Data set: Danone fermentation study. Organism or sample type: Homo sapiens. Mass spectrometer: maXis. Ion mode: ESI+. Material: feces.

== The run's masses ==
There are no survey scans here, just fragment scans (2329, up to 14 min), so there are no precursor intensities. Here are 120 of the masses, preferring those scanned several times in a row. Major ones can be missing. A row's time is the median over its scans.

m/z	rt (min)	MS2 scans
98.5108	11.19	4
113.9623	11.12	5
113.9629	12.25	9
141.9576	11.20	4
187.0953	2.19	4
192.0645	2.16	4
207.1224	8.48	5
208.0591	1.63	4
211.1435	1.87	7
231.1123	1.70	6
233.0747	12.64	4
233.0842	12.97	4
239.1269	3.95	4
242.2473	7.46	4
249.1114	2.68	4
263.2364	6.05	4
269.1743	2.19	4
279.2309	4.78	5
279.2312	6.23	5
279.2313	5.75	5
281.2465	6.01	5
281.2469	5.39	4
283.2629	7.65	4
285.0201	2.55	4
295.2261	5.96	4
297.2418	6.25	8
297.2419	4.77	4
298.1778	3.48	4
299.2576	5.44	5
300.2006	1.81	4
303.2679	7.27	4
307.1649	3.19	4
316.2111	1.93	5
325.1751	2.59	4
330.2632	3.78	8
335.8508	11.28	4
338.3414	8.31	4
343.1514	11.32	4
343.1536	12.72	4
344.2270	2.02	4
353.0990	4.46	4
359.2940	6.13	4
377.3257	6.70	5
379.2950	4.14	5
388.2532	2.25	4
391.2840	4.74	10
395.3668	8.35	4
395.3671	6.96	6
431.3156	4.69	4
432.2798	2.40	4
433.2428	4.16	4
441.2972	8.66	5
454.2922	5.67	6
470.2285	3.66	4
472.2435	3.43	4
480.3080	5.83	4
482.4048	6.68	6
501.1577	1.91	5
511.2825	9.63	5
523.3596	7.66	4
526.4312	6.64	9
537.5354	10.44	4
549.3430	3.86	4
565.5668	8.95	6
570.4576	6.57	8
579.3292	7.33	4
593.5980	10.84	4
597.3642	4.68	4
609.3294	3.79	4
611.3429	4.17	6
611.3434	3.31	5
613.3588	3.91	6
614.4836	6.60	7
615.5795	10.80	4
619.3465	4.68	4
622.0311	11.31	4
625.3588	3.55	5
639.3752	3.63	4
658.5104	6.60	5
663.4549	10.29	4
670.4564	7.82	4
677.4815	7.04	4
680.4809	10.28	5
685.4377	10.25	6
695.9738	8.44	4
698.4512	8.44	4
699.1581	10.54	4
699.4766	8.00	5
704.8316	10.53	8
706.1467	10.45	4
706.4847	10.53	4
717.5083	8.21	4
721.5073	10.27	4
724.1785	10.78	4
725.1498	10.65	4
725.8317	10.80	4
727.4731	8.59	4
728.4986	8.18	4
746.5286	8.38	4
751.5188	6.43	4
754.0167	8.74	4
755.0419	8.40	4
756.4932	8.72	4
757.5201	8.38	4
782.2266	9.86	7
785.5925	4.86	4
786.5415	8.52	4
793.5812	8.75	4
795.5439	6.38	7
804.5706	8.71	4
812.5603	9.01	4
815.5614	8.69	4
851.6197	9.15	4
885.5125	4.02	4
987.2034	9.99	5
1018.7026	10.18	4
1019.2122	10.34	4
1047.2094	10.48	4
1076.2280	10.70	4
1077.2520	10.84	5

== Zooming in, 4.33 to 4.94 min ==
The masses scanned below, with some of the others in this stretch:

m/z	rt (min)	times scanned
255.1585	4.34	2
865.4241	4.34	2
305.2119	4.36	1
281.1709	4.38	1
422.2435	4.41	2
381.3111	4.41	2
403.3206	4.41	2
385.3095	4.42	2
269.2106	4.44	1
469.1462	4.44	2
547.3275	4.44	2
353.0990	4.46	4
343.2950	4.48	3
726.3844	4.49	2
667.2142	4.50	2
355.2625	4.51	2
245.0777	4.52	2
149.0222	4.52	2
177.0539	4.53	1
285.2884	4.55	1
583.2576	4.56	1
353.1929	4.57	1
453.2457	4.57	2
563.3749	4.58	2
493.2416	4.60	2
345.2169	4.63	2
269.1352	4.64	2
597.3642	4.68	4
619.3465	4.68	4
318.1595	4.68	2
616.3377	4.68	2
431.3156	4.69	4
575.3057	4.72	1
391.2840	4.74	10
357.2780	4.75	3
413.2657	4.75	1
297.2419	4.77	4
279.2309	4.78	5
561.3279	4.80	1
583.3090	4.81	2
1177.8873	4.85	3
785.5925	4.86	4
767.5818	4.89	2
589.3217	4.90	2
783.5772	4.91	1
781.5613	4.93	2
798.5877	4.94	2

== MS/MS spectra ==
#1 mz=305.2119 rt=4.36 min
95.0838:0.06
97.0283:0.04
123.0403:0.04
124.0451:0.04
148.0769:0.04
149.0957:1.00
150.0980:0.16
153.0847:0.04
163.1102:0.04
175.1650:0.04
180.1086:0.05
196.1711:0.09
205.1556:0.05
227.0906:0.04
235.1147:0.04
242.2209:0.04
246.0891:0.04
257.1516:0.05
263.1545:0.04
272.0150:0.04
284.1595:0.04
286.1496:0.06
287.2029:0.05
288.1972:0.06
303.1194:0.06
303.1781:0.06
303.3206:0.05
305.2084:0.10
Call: Tentative composition C19H29O3+. This scan alone may not settle the call.
Peak assignments:
- m/z 305.2084 C19H29O3+ precursor
- m/z 257.1516 C17H21O2+
- m/z 149.0957 C10H13O+ (C9H16O2 lost)
- m/z 97.0283 C5H5O2+
- m/z 95.0838 C7H11+

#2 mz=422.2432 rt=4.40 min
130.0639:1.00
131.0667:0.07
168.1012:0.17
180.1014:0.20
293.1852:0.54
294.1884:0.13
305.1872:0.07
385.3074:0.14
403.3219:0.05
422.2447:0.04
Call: Ion C25H32N3O3+, likely [M+H]+ of C25H31N3O3; structure open.
Peak assignments:
- m/z 422.2447 C25H32N3O3+ precursor
- m/z 305.1872 C22H25O+ (C3H7N3O2 lost)
- m/z 293.1852 C19H23N3+•
- m/z 180.1014 C10H14NO2+
- m/z 168.1012 C9H14NO2+
- m/z 130.0639 C9H8N+

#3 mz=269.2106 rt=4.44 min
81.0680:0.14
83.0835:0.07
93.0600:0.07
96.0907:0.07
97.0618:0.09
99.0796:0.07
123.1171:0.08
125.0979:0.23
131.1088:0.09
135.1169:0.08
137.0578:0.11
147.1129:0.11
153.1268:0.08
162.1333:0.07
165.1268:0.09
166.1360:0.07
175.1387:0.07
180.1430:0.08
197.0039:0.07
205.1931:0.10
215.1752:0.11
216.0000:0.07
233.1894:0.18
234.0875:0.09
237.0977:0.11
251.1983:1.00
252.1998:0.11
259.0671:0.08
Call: Composition C16H29O3+; not identified further.
Peak assignments:
- m/z 251.1983 C16H27O2+ (H2O lost)
- m/z 205.1931 C15H25+ (CH2O2 + H2O lost)
- m/z 165.1268 C11H17O+ (C5H12O2 lost)
- m/z 153.1268 C10H17O+ (C6H12O2 lost)
- m/z 137.0578 C8H9O2+
- m/z 99.0796 C6H11O+ (C10H18O2 lost)

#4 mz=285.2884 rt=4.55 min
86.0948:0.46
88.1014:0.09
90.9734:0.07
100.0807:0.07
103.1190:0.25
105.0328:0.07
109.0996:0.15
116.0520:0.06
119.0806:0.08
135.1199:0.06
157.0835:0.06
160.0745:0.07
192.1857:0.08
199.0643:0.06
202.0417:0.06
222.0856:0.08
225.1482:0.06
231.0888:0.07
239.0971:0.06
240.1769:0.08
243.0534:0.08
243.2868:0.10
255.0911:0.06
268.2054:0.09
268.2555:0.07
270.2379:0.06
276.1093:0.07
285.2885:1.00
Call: Tentative composition C17H37N2O+. This scan alone may not settle the call.

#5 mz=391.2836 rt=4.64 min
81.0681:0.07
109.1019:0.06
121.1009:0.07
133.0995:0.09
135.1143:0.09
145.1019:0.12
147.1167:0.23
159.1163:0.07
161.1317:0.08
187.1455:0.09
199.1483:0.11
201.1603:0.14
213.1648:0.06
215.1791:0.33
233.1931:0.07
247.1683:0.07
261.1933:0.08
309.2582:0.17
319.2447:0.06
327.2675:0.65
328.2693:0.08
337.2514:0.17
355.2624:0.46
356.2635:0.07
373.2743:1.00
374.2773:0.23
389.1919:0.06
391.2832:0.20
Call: Composition C24H39O4+; not identified further. This scan alone may not settle the call.

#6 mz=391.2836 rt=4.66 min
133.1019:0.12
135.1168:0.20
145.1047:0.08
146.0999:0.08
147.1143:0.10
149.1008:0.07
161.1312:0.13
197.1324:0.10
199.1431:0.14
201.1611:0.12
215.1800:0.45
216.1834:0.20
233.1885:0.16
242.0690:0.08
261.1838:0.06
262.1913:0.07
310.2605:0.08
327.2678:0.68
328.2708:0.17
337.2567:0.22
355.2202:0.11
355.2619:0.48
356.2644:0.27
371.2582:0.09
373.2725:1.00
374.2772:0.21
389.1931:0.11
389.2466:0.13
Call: Composition C24H39O4+; not identified further. This scan alone may not settle the call.

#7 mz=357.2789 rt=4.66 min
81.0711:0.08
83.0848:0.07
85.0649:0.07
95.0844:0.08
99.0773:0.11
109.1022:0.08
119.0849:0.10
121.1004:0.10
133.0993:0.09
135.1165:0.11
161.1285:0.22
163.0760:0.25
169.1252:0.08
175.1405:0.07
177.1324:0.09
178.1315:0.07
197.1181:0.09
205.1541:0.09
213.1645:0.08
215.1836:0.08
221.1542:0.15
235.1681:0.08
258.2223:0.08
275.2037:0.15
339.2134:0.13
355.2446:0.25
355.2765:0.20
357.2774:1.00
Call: Composition C24H37O2+; not identified further. This scan alone may not settle the call.

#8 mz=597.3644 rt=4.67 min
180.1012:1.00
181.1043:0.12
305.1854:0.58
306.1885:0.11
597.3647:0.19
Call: Likely Stercobilinogen, CCC1C(=O)NC(Cc2[nH]c(Cc3[nH]c(CC4NC(=O)C(C)C4CC)c(C)c3CCC(=O)O)c(CCC(=O)O)c2C)C1C (C33H48N4O6, [M+H]+). Class: Tetrapyrroles and derivatives.
Peak assignments:
- m/z 597.3647 C33H49N4O6+ precursor
- m/z 305.1854 C20H23N3+•
- m/z 180.1012 C10H14NO2+
Ranked candidates for C33H48N4O6 [M+H]+:
- Stercobilinogen, CCC1C(=O)NC(Cc2[nH]c(Cc3[nH]c(CC4NC(=O)C(C)C4CC)c(C)c3CCC(=O)O)c(CCC(=O)O)c2C)C1C (0.72)
- not listed (0.28)

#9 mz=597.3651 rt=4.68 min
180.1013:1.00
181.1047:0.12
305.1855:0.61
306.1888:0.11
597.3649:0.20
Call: Likely Stercobilinogen, CCC1C(=O)NC(Cc2[nH]c(Cc3[nH]c(CC4NC(=O)C(C)C4CC)c(C)c3CCC(=O)O)c(CCC(=O)O)c2C)C1C (C33H48N4O6, [M+H]+). Class: Tetrapyrroles and derivatives.
Peak assignments:
- m/z 597.3649 C33H49N4O6+ precursor
- m/z 305.1855 C20H23N3+•
- m/z 180.1013 C10H14NO2+
Ranked candidates for C33H48N4O6 [M+H]+:
- Stercobilinogen, CCC1C(=O)NC(Cc2[nH]c(Cc3[nH]c(CC4NC(=O)C(C)C4CC)c(C)c3CCC(=O)O)c(CCC(=O)O)c2C)C1C (0.72)
- not listed (0.28)

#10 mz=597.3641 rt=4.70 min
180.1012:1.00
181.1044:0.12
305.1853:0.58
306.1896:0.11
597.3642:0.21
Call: Likely Stercobilinogen, CCC1C(=O)NC(Cc2[nH]c(Cc3[nH]c(CC4NC(=O)C(C)C4CC)c(C)c3CCC(=O)O)c(CCC(=O)O)c2C)C1C (C33H48N4O6, [M+H]+). Class: Tetrapyrroles and derivatives.
Peak assignments:
- m/z 597.3642 C33H49N4O6+ precursor
- m/z 305.1853 C20H23N3+•
- m/z 180.1012 C10H14NO2+
Ranked candidates for C33H48N4O6 [M+H]+:
- Stercobilinogen, CCC1C(=O)NC(Cc2[nH]c(Cc3[nH]c(CC4NC(=O)C(C)C4CC)c(C)c3CCC(=O)O)c(CCC(=O)O)c2C)C1C (0.72)
- not listed (0.28)

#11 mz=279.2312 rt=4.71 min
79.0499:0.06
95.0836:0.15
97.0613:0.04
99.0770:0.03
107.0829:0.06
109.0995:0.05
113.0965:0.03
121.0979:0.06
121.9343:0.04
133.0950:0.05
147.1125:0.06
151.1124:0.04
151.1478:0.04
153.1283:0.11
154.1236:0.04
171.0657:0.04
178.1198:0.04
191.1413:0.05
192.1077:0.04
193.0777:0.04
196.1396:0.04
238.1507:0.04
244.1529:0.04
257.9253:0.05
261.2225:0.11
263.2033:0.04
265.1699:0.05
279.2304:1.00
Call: Composition C18H31O2+; not identified further.

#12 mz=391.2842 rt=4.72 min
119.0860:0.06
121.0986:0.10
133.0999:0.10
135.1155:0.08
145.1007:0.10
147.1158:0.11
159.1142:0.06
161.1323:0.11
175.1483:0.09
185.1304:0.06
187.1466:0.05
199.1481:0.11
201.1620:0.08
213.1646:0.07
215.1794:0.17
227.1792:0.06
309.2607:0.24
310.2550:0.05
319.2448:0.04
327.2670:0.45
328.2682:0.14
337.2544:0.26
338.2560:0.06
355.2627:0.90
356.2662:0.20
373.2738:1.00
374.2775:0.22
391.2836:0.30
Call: Composition C24H39O4+; not identified further. This scan alone may not settle the call.

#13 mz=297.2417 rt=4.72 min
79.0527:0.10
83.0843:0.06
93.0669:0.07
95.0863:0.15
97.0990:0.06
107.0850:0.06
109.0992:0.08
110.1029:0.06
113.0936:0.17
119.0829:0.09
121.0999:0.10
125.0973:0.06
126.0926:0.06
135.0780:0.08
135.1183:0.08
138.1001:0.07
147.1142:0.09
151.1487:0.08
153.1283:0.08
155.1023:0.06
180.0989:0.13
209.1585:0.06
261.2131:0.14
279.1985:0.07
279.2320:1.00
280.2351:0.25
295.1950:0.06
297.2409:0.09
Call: Composition C18H33O3+; not identified further.

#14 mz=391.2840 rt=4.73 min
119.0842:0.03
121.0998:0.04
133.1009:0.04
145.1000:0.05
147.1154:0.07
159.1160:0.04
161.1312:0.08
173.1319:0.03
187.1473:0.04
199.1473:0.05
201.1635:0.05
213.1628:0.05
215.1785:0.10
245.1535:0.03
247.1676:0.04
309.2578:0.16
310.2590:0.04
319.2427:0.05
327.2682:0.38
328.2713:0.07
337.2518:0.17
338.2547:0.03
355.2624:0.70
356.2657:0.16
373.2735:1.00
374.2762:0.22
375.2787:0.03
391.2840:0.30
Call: Composition C24H39O4+; not identified further. This scan alone may not settle the call.

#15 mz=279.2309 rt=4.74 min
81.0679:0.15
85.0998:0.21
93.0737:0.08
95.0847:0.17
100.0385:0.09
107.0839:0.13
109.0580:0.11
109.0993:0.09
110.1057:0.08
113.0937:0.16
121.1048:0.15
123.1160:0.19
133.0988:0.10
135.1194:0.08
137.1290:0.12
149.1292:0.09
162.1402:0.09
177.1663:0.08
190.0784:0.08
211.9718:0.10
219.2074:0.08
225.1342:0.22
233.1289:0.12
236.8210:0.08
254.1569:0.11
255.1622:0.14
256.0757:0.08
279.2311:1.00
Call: Tentative composition C18H31O2+.

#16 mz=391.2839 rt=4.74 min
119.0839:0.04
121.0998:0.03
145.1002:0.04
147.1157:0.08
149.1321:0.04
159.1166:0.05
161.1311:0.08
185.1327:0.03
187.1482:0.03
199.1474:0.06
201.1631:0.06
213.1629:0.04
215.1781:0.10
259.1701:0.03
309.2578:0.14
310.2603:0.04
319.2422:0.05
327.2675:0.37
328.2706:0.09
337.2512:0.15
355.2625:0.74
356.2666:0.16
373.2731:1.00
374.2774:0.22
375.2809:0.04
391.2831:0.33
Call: Composition C24H39O4+; not identified further. This scan alone may not settle the call.

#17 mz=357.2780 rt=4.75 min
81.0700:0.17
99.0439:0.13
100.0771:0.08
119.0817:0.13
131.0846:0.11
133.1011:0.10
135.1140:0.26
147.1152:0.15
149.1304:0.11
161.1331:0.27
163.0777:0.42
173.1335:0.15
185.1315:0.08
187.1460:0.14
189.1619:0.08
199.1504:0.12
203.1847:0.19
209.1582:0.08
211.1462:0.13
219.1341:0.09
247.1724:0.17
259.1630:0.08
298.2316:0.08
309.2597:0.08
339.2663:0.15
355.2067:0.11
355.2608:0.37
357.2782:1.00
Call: Composition C24H37O2+; not identified further.

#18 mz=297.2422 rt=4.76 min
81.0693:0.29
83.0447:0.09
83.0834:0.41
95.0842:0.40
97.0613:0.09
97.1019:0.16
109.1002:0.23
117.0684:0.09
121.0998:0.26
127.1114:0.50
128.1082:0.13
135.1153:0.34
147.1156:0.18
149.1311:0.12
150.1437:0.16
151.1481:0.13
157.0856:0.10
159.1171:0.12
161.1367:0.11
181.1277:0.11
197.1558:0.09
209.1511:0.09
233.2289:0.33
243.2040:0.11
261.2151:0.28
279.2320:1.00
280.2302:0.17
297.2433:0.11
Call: Composition C18H33O3+; not identified further.

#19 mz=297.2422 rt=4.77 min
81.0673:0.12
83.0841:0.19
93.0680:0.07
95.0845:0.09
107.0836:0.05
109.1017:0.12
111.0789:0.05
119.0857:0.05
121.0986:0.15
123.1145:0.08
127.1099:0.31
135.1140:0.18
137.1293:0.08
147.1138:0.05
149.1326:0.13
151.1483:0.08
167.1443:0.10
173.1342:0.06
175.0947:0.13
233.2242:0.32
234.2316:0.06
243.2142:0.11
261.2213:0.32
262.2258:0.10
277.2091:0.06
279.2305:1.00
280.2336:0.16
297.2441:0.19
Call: Composition C18H33O3+; not identified further. This scan alone may not settle the call.
Peak assignments:
- m/z 279.2305 C18H31O2+ (H2O lost)
- m/z 233.2242 C17H29+ (CH2O2 + H2O lost)
- m/z 127.1099 C8H15O+ (C10H18O2 lost)
- m/z 111.0789 C7H11O+ (C11H22O2 lost)
- m/z 95.0845 C7H11+
- m/z 83.0841 C6H11+

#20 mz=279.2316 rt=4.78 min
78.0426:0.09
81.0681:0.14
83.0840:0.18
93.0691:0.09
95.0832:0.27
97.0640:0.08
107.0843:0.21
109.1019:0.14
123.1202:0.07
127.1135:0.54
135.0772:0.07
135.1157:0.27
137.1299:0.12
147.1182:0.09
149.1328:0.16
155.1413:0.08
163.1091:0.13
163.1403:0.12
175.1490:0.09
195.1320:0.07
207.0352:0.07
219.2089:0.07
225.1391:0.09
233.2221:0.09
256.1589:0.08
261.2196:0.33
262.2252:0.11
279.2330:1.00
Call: Losses from the precursor: H2O to 261.2196, C2H4O2 to 219.2089. Small ions: 135.1157 C10H15+, 107.0843 C8H11+, 97.0640 C6H9O+, 93.0691 C7H9+.

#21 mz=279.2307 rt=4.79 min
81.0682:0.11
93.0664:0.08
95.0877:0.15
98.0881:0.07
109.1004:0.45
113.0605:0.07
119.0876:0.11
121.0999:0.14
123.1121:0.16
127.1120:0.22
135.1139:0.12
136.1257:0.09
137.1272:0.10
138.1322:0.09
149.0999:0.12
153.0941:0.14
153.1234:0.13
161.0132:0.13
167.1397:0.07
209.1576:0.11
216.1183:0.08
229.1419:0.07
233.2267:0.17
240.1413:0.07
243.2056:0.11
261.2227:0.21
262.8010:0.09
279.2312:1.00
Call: Composition C18H31O2+; not identified further.

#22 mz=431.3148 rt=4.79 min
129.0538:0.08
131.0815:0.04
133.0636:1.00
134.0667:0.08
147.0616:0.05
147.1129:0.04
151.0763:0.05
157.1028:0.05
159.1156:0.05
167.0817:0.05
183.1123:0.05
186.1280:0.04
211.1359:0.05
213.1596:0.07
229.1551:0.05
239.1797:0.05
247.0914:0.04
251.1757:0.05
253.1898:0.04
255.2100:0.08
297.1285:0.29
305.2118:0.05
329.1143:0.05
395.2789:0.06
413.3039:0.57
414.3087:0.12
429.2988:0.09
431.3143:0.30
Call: Composition C27H43O4+; not identified further.
Peak assignments:
- m/z 431.3143 C27H43O4+ precursor
- m/z 159.1156 C12H15+
- m/z 133.0636 C9H9O+
- m/z 129.0538 C6H9O3+

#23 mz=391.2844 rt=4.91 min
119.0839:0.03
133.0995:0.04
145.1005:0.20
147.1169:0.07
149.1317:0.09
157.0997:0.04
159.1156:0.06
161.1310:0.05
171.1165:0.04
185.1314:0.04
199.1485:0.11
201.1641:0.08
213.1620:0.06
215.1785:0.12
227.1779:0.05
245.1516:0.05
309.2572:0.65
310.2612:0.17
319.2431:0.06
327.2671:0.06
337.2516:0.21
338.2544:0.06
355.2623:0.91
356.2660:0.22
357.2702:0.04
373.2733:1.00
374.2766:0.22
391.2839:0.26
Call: Composition C24H39O4+; not identified further. This scan alone may not settle the call.

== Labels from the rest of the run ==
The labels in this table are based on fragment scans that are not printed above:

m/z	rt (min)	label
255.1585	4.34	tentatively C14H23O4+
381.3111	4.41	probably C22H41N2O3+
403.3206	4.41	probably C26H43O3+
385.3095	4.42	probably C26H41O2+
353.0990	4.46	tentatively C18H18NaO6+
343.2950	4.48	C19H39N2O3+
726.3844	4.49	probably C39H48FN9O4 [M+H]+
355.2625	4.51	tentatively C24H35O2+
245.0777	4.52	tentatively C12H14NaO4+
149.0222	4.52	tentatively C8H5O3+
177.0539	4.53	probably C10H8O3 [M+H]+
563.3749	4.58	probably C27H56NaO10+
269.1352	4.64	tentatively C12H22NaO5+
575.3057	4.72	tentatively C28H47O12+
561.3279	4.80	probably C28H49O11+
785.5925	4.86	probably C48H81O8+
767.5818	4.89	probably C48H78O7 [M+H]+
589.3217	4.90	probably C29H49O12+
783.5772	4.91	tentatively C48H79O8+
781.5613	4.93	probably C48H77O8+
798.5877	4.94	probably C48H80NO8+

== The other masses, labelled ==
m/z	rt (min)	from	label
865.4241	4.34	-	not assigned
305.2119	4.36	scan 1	tentatively C19H29O3+
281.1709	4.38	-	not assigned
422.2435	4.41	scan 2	probably C25H31N3O3 [M+H]+
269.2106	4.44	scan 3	C16H29O3+
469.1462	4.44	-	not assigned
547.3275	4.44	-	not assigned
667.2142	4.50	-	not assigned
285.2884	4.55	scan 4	tentatively C17H37N2O+
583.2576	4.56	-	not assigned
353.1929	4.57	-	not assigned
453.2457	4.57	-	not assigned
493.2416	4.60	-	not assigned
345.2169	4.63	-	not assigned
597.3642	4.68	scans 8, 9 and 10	likely Stercobilinogen, C33H48N4O6 [M+H]+
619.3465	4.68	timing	probably [M+Na]+ of the molecule that gives 597.3642 (likely Stercobilinogen)
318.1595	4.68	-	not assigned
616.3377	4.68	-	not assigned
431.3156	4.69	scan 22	C27H43O4+
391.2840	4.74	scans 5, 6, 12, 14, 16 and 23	probably C24H39O4+
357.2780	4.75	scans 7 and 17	probably C24H37O2+
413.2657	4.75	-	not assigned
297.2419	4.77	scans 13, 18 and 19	probably C18H33O3+
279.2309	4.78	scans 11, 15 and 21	probably C18H31O2+
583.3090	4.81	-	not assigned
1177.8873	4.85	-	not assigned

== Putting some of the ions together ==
- At 4.68 min, 2 masses probably come from one molecule, likely Stercobilinogen (C33H48N4O6): 597.3642 [M+H]+ and 619.3465 [M+Na]+.